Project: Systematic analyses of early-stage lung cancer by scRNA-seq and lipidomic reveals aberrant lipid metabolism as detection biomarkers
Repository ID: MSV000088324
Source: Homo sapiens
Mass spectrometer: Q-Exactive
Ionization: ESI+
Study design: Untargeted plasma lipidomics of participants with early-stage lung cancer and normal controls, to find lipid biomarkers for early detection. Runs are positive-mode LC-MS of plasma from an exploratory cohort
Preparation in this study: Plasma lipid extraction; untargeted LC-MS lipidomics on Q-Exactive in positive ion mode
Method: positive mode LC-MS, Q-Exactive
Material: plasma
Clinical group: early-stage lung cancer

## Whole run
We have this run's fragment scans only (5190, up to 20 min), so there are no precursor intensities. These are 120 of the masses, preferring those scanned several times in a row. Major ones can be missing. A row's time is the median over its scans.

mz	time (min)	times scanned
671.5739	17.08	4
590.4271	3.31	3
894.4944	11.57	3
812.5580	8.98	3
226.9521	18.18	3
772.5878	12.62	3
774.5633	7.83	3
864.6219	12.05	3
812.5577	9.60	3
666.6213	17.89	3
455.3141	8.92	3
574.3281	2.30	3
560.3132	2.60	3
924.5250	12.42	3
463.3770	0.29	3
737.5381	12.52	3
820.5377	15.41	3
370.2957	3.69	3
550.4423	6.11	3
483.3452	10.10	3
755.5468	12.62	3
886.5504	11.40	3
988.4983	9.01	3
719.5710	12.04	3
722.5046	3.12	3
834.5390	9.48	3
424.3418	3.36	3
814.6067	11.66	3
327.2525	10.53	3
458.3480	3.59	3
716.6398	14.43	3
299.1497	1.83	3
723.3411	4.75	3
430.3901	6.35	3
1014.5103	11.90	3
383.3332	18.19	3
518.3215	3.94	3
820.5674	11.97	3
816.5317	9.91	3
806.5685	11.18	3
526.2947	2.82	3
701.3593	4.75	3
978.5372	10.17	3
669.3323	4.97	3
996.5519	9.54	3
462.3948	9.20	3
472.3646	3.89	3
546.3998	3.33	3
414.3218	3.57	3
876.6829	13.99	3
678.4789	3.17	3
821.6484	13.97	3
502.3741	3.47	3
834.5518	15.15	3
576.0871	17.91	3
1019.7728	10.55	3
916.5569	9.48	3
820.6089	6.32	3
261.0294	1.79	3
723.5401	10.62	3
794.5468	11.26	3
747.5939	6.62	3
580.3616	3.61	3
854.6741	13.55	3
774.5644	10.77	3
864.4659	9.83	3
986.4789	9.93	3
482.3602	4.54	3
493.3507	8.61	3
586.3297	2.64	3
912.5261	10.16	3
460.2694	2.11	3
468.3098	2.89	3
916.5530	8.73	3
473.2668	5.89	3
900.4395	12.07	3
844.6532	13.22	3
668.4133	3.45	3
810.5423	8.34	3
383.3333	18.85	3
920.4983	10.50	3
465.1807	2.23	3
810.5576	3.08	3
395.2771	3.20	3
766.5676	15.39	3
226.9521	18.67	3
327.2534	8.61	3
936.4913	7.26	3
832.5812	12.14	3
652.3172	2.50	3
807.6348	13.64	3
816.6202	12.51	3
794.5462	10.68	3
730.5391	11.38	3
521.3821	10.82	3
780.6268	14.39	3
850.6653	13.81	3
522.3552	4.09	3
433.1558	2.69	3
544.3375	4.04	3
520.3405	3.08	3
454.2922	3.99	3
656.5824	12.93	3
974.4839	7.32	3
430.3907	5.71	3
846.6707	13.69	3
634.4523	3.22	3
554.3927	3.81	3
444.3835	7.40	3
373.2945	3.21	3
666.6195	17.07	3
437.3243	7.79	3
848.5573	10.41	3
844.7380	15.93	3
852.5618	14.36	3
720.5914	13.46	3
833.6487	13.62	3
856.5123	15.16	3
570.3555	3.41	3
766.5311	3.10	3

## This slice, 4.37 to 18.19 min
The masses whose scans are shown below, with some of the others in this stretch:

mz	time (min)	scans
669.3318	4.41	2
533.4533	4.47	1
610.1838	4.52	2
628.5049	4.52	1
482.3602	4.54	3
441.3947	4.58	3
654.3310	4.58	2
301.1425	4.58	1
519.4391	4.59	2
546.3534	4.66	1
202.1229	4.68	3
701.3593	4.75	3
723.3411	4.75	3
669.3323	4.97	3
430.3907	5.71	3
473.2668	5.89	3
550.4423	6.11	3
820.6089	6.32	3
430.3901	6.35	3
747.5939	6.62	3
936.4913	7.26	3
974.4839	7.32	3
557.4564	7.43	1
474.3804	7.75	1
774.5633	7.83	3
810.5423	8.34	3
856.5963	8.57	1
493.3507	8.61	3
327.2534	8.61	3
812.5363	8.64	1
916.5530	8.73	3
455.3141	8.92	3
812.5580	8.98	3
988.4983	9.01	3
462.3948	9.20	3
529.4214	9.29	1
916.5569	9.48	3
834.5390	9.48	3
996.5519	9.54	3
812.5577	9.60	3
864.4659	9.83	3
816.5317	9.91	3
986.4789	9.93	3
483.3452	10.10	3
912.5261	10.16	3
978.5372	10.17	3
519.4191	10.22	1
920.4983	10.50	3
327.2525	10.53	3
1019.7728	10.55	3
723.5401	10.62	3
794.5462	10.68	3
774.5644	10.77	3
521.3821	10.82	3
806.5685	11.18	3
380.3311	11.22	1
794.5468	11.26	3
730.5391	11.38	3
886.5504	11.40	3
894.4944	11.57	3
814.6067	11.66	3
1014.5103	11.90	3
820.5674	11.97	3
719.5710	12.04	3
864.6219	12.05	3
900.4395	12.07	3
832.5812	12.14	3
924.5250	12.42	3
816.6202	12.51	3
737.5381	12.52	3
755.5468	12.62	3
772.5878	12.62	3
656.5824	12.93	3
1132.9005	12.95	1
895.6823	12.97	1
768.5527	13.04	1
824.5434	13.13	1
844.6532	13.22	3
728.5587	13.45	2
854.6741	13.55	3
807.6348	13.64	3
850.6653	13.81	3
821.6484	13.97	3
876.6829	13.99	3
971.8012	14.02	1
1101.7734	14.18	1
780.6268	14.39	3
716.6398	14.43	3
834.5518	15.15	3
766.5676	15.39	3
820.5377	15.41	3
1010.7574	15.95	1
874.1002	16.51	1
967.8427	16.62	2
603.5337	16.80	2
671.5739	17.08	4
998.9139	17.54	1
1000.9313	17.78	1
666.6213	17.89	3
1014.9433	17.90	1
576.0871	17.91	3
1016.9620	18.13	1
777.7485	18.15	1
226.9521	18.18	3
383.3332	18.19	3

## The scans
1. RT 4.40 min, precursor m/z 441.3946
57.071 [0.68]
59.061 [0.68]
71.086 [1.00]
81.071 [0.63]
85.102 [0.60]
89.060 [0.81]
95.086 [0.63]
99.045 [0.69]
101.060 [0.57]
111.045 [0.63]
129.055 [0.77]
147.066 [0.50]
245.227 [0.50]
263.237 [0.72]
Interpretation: Ion C27H53O4+, likely [M+H]+ of C27H52O4; structure open. Confidence 0.87.
Fragment ions: m/z 57.071 C4H9+ | m/z 71.086 C5H11+ | m/z 81.071 C6H9+ | m/z 85.102 C6H13+ | m/z 95.086 C7H11+ | m/z 99.045 C5H7O2+ | m/z 101.060 C5H9O2+ | m/z 111.045 C6H7O2+ | m/z 129.055 C6H9O3+ | m/z 147.066 C6H11O4+

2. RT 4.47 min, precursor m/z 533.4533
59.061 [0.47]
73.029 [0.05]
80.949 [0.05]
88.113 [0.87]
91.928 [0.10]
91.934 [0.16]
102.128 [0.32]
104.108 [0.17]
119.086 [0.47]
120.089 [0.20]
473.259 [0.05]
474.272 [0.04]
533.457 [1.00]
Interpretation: Composition C32H62NaO4+; not identified further. Another ion of the same compound would help confirm this. Much of the strong signal is not assigned to this ion.

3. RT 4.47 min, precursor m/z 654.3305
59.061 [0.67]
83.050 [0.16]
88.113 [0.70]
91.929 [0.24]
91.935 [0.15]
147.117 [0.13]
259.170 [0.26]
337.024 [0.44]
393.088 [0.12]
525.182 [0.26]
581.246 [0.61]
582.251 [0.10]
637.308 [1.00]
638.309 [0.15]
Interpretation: Best ion formula, uncertain: C33H54NO8P2+. Confidence 0.60.
Fragment ions: m/z 83.050 C5H7O+ | m/z 147.117 C11H15+ | m/z 259.170 C17H23O2+ | m/z 393.088 C15H23O8P2+ | m/z 525.182 C25H35O8P2+ | m/z 581.246 C29H43O8P2+ | m/z 637.308 C33H51O8P2+

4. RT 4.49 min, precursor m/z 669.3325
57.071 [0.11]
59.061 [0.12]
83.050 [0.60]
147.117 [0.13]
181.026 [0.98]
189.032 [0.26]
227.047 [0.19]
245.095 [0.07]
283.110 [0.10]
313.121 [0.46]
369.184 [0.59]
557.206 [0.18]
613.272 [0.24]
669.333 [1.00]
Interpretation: Ion C34H55O9P2+, likely [M+H]+ of C34H54O9P2; structure open. Confidence 0.84.
Structure candidates for C34H54O9P2 [M+H]+, most likely first: COP(=O)(OCC1(CO)COP(=O)(Oc2ccc(C(C)(C)C)cc2C(C)(C)C)OC1)Oc1ccc(C(C)(C)C)cc1C(C)(C)C (in silico), p=0.19 | none of these, p=0.81
Fragment ions: m/z 57.071 C4H9+ | m/z 83.050 C5H7O+ | m/z 147.117 C11H15+ | m/z 181.026 C5H10O5P+ | m/z 189.032 C7H10O4P+ | m/z 227.047 C10H12O4P+ | m/z 245.095 C11H18O4P+ | m/z 283.110 C14H20O4P+ | m/z 313.121 C15H22O5P+ | m/z 369.184 C19H30O5P+ | m/z 557.206 C26H39O9P2+ | m/z 613.272 C30H47O9P2+ | m/z 669.333 precursor

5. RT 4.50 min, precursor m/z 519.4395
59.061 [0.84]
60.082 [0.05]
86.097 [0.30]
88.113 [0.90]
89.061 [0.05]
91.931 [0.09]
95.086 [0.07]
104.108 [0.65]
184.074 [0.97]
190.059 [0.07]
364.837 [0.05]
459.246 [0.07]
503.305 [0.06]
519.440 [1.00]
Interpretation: By mass alone: 104.108 C5H14NO+, 95.086 C7H11+, 89.061 C4H9O2+, 88.113 C5H14N+, 86.097 C5H12N+, 59.061 C2H7N2+. Possible markers: 104.108 (choline).

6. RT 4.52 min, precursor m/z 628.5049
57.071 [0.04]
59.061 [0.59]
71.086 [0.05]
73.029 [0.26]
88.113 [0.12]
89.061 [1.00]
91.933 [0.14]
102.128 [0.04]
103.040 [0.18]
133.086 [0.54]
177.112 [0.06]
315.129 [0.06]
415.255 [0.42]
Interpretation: By mass alone: 103.040 C4H7O3+, 89.061 C4H9O2+, 88.113 C5H14N+, 73.029 C3H5O2+, 59.061 C2H7N2+. Possible markers: 89.061 (polyethylene glycol unit).

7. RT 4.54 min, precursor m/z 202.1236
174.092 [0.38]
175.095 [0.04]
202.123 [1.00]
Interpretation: [M+H]+ of C13H15NO; best candidate, uncertain: 6-ethoxy-2,4-dimethylquinoline, CCOc1ccc2nc(C)cc(C)c2c1. Confidence 0.66.
Structure candidates for C13H15NO [M+H]+, most likely first: 6-ethoxy-2,4-dimethylquinoline, CCOc1ccc2nc(C)cc(C)c2c1, p=0.66 | none of these, p=0.34
Fragment ions: m/z 174.092 C11H12NO+ | m/z 202.123 precursor

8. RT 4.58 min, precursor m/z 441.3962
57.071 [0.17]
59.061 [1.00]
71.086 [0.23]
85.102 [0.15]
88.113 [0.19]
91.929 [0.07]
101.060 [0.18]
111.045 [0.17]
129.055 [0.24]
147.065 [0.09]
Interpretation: Ion C27H53O4+, likely [M+H]+ of C27H52O4; structure open. Much of the strong signal is not assigned to this ion.

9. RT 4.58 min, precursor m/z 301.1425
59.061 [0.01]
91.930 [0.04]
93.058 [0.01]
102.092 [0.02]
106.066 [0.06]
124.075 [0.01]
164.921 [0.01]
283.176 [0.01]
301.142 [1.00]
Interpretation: By mass alone: 106.066 C7H8N+, 59.061 C2H7N2+.

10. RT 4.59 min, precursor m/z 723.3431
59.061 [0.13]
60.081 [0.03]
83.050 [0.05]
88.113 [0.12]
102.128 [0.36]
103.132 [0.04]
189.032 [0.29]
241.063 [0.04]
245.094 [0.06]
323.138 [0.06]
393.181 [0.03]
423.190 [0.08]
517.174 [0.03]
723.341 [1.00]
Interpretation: Best ion formula, uncertain: C35H58NaO10P2+. Another ion of the same compound would help confirm this.

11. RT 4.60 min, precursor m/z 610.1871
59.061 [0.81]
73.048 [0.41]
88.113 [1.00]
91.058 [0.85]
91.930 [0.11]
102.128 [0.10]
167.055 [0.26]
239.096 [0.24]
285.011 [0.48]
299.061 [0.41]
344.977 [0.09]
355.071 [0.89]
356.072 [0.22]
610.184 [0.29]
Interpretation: Reads as siloxane background ion. Confidence 0.95.

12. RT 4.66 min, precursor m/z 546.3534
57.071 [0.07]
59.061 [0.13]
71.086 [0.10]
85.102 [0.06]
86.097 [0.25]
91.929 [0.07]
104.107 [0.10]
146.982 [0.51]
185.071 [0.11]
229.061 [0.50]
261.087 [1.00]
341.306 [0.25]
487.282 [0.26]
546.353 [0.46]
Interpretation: Likely the lipid LPC 18:0 (C26H54NO7P, [M+Na]+). Confidence 0.73.
Fragment ions: m/z 57.071 C4H9+ | m/z 71.086 C5H11+ | m/z 85.102 C6H13+ | m/z 86.097 C5H12N+ | m/z 104.107 C5H14NO+ | m/z 146.982 C2H5NaO4P+ | m/z 229.061 C8H15NaO4P+ | m/z 261.087 C9H19NaO5P+ | m/z 341.306 C21H41O3+ | m/z 487.282 C23H45NaO7P+ | m/z 546.353 precursor

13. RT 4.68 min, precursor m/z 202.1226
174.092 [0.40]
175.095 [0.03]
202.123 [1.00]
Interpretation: [M+H]+ of C13H15NO; best candidate, uncertain: 6-ethoxy-2,4-dimethylquinoline, CCOc1ccc2nc(C)cc(C)c2c1. Confidence 0.67. Class: Quinolines and derivatives.
Structure candidates for C13H15NO [M+H]+, most likely first: 6-ethoxy-2,4-dimethylquinoline, CCOc1ccc2nc(C)cc(C)c2c1, p=0.67 | none of these, p=0.33
Fragment ions: m/z 174.092 C11H12NO+ | m/z 202.123 precursor

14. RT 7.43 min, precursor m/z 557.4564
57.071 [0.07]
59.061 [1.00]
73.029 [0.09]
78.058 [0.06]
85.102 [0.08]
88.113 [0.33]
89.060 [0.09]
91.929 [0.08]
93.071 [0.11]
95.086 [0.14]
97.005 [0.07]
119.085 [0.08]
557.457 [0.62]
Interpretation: By mass alone: 95.086 C7H11+, 93.071 C7H9+, 89.060 C4H9O2+, 88.113 C5H14N+, 85.102 C6H13+, 73.029 C3H5O2+, 59.061 C2H7N2+, 57.071 C4H9+.

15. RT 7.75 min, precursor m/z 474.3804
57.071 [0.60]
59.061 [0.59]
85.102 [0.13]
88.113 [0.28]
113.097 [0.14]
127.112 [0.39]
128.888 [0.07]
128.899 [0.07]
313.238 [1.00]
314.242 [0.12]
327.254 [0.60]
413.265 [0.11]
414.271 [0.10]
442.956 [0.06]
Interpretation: Composition C26H52NO6+; not identified further. Confidence 1.00. Class: Glycerolipids.
Fragment ions: m/z 57.071 C4H9+ | m/z 85.102 C6H13+ | m/z 113.097 C7H13O+ | m/z 127.112 C8H15O+ | m/z 313.238 C18H33O4+ | m/z 327.254 C19H35O4+

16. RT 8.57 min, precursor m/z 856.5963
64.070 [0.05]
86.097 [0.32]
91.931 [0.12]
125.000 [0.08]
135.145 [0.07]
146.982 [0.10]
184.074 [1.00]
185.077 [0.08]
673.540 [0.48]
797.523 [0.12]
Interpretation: Neutral losses: C3H9N to 797.523. By mass alone: 86.097 C5H12N+.

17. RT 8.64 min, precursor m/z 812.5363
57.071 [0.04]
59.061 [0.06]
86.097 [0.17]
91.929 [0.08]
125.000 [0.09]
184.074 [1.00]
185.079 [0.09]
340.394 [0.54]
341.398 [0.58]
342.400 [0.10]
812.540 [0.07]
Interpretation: By mass alone: 86.097 C5H12N+, 59.061 C2H7N2+.

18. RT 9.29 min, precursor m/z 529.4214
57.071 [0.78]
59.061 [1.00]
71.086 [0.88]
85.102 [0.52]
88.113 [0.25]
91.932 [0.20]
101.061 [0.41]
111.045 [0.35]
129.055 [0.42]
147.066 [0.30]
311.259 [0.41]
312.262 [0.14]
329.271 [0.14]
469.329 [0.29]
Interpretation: Composition C29H57N2O6+; not identified further. Another ion of the same compound would help confirm this. Confidence 0.94.
Fragment ions: m/z 57.071 C4H9+ | m/z 59.061 C2H7N2+ | m/z 71.086 C5H11+ | m/z 85.102 C6H13+ | m/z 88.113 C5H14N+ | m/z 101.061 C5H9O2+ | m/z 111.045 C6H7O2+ | m/z 129.055 C6H9O3+ | m/z 147.066 C6H11O4+ | m/z 311.259 C19H35O3+ | m/z 329.271 C19H37O4+

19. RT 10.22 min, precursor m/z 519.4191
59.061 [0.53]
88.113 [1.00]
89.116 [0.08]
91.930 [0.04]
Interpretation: Tentative formulas, best first: C28H59N2O4S+, score 0.13. By mass alone: 88.113 C5H14N+, 59.061 C2H7N2+.

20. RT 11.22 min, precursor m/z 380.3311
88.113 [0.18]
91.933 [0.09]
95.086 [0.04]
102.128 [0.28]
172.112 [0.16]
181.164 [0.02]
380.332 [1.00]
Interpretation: Tentative formulas, best first: C27H42N+, score 0.86. If C27H42N+: fragment formulas: 172.112 C12H14N+, 102.128 C6H16N+, 95.086 C7H11+, 88.113 C5H14N+.

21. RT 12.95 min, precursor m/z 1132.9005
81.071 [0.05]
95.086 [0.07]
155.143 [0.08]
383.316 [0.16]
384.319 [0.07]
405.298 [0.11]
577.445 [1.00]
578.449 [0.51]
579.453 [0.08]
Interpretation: Best ion formula, uncertain: C66H124NaO12+. The selected precursor is its M+1 isotope peak.

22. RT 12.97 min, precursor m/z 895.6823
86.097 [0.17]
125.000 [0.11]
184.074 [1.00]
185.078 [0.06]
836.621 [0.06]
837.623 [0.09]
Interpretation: Best ion formula, uncertain: C51H96N2O8P+. Another ion of the same compound would help confirm this. Confidence 0.64.
Fragment ions: m/z 86.097 C5H12N+ | m/z 125.000 C2H6O4P+ | m/z 184.074 C5H15NO4P+ | m/z 836.621 C48H87NO8P+

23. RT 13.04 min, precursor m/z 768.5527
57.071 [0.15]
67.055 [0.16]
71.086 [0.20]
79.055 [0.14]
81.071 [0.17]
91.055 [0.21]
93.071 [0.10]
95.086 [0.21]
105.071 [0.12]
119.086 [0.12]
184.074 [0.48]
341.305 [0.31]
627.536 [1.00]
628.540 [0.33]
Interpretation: Composition C43H79NO8P+; not identified further. Confidence 0.99. Class: Glycerophospholipids.
Fragment ions: m/z 57.071 C4H9+ | m/z 67.055 C5H7+ | m/z 71.086 C5H11+ | m/z 79.055 C6H7+ | m/z 81.071 C6H9+ | m/z 91.055 C7H7+ | m/z 93.071 C7H9+ | m/z 95.086 C7H11+ | m/z 105.071 C8H9+ | m/z 119.086 C9H11+ | m/z 184.074 C5H15NO4P+ | m/z 341.305 C21H41O3+ | m/z 627.536 C41H71O4+

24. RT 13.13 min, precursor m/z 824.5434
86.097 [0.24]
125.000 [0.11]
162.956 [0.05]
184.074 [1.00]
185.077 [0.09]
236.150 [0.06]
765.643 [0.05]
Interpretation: Composition C43H80NNaO10P+; not identified further. Another ion of the same compound would help confirm this. Confidence 0.94.
Fragment ions: m/z 86.097 C5H12N+ | m/z 236.150 C10H22NO5+

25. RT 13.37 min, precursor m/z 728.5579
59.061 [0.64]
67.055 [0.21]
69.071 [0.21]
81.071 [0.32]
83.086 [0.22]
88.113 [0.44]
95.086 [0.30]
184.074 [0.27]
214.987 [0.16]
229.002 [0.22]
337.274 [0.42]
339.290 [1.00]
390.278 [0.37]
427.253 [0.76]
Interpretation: Ion C41H79NO7P+, likely [M+H]+ of C41H78NO7P; structure open. Confidence 0.94.
Fragment ions: m/z 67.055 C5H7+ | m/z 69.071 C5H9+ | m/z 81.071 C6H9+ | m/z 83.086 C6H11+ | m/z 88.113 C5H14N+ | m/z 95.086 C7H11+ | m/z 184.074 C5H15NO4P+ | m/z 337.274 C21H37O3+ | m/z 339.290 C21H39O3+ | m/z 390.278 C20H41NO4P+ | m/z 427.253 C22H38NO5P+•

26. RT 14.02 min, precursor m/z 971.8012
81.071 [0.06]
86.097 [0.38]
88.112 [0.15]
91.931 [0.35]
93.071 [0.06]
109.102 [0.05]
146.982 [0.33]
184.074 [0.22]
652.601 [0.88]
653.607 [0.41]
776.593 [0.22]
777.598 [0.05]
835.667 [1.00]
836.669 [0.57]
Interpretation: Best ion formula, uncertain: C59H107N2O8+. Another ion of the same compound would help confirm this. Confidence 0.57.
Fragment ions: m/z 81.071 C6H9+ | m/z 86.097 C5H12N+ | m/z 88.112 C5H14N+ | m/z 93.071 C7H9+ | m/z 109.102 C8H13+ | m/z 776.593 C45H80N2O8+•

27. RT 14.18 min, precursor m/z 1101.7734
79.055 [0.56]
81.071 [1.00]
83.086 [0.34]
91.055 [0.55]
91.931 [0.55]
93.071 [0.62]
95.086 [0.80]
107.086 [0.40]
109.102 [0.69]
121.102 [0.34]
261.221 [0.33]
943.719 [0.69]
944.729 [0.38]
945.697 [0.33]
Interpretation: By mass alone: 121.102 C9H13+, 109.102 C8H13+, 107.086 C8H11+, 95.086 C7H11+, 93.071 C7H9+, 91.055 C7H7+, 83.086 C6H11+, 81.071 C6H9+, 79.055 C6H7+. Possible markers: 91.055 (benzyl or tropylium).

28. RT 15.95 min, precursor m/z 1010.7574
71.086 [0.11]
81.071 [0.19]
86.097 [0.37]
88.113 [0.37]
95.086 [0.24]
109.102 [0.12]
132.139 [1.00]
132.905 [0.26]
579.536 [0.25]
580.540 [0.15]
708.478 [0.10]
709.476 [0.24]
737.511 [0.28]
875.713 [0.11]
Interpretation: Composition C63H105KNO6+; not identified further. Another ion of the same compound would help confirm this. Confidence 0.92.
Fragment ions: m/z 71.086 C5H11+ | m/z 81.071 C6H9+ | m/z 86.097 C5H12N+ | m/z 88.113 C5H14N+ | m/z 95.086 C7H11+ | m/z 109.102 C8H13+ | m/z 132.139 C7H18NO+ | m/z 579.536 C37H71O4+ | m/z 708.478 C45H67KNO3+ | m/z 709.476 C41H68KNO6+• | m/z 737.511 C44H74KO6+

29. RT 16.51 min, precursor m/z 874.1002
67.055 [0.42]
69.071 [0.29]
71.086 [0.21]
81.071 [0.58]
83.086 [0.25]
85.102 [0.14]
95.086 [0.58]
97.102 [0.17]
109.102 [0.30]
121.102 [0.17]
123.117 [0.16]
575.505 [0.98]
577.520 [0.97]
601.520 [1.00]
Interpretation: By mass alone: 123.117 C9H15+, 121.102 C9H13+, 109.102 C8H13+, 97.102 C7H13+, 95.086 C7H11+, 85.102 C6H13+, 83.086 C6H11+, 81.071 C6H9+, 71.086 C5H11+, 69.071 C5H9+, 67.055 C5H7+.

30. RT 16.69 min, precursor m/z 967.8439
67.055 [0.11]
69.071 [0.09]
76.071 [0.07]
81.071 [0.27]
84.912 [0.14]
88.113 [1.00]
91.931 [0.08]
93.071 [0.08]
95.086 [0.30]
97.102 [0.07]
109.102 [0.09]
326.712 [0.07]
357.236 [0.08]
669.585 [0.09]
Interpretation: Composition C61H111N2O6+; not identified further. Another ion of the same compound would help confirm this. Confidence 0.90.
Fragment ions: m/z 67.055 C5H7+ | m/z 69.071 C5H9+ | m/z 81.071 C6H9+ | m/z 88.113 C5H14N+ | m/z 93.071 C7H9+ | m/z 95.086 C7H11+ | m/z 97.102 C7H13+ | m/z 109.102 C8H13+ | m/z 357.236 C25H29N2+

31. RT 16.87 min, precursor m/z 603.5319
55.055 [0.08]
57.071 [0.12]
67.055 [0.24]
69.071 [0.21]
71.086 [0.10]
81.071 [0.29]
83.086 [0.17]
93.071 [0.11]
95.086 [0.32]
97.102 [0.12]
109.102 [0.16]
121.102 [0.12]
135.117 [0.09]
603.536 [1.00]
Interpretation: Best ion formula, uncertain: C39H71O4+.
Fragment ions: m/z 55.055 C4H7+ | m/z 57.071 C4H9+ | m/z 67.055 C5H7+ | m/z 69.071 C5H9+ | m/z 71.086 C5H11+ | m/z 81.071 C6H9+ | m/z 83.086 C6H11+ | m/z 93.071 C7H9+ | m/z 95.086 C7H11+ | m/z 97.102 C7H13+ | m/z 109.102 C8H13+ | m/z 121.102 C9H13+ | m/z 135.117 C10H15+ | m/z 603.536 precursor

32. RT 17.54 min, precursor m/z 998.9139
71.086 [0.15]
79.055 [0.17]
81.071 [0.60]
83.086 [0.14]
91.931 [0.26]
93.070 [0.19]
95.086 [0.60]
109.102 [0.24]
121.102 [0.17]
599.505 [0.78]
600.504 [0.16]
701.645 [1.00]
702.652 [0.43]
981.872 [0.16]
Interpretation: [M+NH4]+ of TG 61:4, C64H116O6 (rule-based lipid annotation). Only the total of carbons and double bonds is known.
Fragment ions: m/z 71.086 C5H11+ | m/z 79.055 C6H7+ | m/z 81.071 C6H9+ | m/z 83.086 C6H11+ | m/z 93.070 C7H9+ | m/z 95.086 C7H11+ | m/z 109.102 C8H13+ | m/z 121.102 C9H13+ | m/z 599.505 C39H67O4+ | m/z 600.504 C38H66NO4+ | m/z 701.645 C46H85O4+ | m/z 702.652 C46H86O4+•

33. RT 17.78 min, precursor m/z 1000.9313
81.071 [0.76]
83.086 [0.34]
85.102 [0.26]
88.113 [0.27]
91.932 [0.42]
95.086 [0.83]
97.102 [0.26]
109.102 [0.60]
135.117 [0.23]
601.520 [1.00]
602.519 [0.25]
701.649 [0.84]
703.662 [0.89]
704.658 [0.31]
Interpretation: Composition C64H122NO6+; not identified further. Confidence 1.00. Class: Glycerolipids.
Fragment ions: m/z 81.071 C6H9+ | m/z 83.086 C6H11+ | m/z 85.102 C6H13+ | m/z 95.086 C7H11+ | m/z 97.102 C7H13+ | m/z 109.102 C8H13+ | m/z 135.117 C10H15+ | m/z 601.520 C39H69O4+ | m/z 602.519 C38H68NO4+ | m/z 701.649 C46H85O4+ | m/z 703.662 C46H87O4+ | m/z 704.658 C45H86NO4+

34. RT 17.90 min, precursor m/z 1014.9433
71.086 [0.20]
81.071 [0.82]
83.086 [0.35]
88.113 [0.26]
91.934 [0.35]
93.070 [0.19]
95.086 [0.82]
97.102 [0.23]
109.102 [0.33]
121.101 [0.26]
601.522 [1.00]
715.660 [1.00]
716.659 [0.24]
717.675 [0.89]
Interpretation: Composition C65H124NO6+; not identified further. Confidence 0.99. Class: Glycerolipids.
Fragment ions: m/z 71.086 C5H11+ | m/z 81.071 C6H9+ | m/z 83.086 C6H11+ | m/z 93.070 C7H9+ | m/z 95.086 C7H11+ | m/z 97.102 C7H13+ | m/z 109.102 C8H13+ | m/z 121.101 C9H13+ | m/z 601.522 C39H69O4+ | m/z 715.660 C47H87O4+ | m/z 716.659 C46H86NO4+ | m/z 717.675 C47H89O4+

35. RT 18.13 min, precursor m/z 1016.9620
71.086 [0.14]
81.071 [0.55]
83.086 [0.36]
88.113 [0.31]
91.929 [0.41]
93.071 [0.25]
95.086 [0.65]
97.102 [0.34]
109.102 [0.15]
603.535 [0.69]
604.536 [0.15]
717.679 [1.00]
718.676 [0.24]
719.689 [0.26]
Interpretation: Composition C65H126NO6+; not identified further. Confidence 0.94. Class: Glycerolipids.
Fragment ions: m/z 71.086 C5H11+ | m/z 81.071 C6H9+ | m/z 83.086 C6H11+ | m/z 93.071 C7H9+ | m/z 95.086 C7H11+ | m/z 97.102 C7H13+ | m/z 109.102 C8H13+ | m/z 603.535 C39H71O4+ | m/z 717.679 C47H89O4+ | m/z 718.676 C46H88NO4+

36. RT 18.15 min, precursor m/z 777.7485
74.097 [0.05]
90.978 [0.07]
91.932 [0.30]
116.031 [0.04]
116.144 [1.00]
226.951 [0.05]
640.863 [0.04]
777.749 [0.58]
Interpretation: By mass alone: 116.144 C7H18N+, 74.097 C4H12N+.

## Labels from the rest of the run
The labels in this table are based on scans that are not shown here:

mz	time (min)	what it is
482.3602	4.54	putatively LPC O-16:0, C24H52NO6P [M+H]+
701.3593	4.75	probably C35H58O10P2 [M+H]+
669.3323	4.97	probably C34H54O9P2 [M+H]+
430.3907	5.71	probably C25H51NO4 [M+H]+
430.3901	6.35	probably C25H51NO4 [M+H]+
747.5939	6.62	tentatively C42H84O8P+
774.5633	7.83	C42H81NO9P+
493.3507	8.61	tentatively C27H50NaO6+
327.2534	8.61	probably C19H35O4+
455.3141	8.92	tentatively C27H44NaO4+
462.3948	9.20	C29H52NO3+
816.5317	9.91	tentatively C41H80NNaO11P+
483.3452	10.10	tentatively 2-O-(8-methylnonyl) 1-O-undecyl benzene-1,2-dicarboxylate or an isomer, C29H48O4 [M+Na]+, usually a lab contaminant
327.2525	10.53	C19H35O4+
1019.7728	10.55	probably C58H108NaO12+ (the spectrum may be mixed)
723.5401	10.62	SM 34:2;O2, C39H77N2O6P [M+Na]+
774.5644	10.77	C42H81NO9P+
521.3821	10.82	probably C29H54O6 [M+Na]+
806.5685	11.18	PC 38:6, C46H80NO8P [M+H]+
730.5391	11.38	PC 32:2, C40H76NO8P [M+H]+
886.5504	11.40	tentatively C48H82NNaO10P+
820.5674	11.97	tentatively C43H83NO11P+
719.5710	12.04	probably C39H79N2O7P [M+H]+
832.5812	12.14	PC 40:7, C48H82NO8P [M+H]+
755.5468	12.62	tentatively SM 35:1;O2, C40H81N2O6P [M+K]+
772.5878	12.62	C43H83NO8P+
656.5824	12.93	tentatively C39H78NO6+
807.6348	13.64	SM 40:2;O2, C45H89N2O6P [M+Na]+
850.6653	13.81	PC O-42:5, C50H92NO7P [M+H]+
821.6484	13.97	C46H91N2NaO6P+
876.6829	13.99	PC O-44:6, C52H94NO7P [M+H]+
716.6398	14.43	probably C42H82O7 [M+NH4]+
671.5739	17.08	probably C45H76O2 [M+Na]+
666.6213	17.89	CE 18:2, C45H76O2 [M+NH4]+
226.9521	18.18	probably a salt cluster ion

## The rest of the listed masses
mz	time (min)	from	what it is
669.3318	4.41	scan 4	probably C34H54O9P2 [M+H]+
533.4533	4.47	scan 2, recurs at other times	probably C32H62NaO4+ (the spectrum may be mixed) (perhaps background, or a peak's tail)
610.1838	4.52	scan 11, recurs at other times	probably a siloxane background ion (perhaps background, or a peak's tail)
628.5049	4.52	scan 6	unknown
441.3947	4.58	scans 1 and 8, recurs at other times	probably C27H52O4 [M+H]+ (perhaps background, or a peak's tail)
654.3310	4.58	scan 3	tentatively C33H54NO8P2+
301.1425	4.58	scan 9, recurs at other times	unknown (perhaps background, or a peak's tail)
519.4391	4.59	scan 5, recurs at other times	unknown (perhaps background, or a peak's tail)
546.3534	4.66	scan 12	likely LPC 18:0, C26H54NO7P [M+Na]+
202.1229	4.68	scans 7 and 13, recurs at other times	tentatively 6-ethoxy-2,4-dimethylquinoline, C13H15NO [M+H]+ (perhaps background, or a peak's tail)
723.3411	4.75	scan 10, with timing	probably [M+Na]+ of the molecule that gives 701.3593 (C35H58O10P2)
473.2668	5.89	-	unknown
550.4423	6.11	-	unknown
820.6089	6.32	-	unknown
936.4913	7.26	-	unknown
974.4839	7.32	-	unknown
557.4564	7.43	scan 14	unknown
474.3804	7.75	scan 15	C26H52NO6+
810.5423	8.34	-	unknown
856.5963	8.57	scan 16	unknown
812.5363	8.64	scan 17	unknown
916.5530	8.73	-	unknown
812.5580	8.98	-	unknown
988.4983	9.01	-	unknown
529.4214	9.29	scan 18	probably C29H57N2O6+
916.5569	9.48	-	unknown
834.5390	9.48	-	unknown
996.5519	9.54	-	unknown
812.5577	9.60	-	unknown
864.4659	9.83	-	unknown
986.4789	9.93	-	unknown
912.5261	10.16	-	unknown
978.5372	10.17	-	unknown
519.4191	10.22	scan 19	unknown
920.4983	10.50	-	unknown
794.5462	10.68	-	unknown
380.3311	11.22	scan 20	unknown
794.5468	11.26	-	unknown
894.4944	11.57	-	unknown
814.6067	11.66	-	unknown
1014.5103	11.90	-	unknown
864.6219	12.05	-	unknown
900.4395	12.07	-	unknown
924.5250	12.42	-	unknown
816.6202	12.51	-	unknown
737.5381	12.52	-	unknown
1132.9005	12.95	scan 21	perhaps an isotope peak of C66H124NaO12+
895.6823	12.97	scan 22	tentatively C51H96N2O8P+
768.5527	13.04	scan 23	C43H79NO8P+
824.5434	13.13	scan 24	probably C43H80NNaO10P+
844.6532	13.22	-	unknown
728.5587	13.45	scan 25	probably C41H78NO7P [M+H]+
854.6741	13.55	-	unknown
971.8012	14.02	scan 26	tentatively C59H107N2O8+
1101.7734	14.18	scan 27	unknown
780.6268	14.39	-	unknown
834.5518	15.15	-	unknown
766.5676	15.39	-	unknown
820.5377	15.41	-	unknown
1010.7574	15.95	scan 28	probably C63H105KNO6+
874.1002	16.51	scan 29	unknown
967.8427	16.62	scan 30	probably C61H111N2O6+
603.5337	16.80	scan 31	tentatively C39H71O4+
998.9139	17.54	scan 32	TG 61:4, C64H116O6 [M+NH4]+
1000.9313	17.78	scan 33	C64H122NO6+
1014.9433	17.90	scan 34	C65H124NO6+
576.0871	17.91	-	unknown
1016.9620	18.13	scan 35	C65H126NO6+
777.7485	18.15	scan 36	unknown
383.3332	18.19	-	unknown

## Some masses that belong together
- At 4.75 min, 2 masses probably come from one molecule, C35H58O10P2: 701.3593 [M+H]+ and 723.3411 [M+Na]+.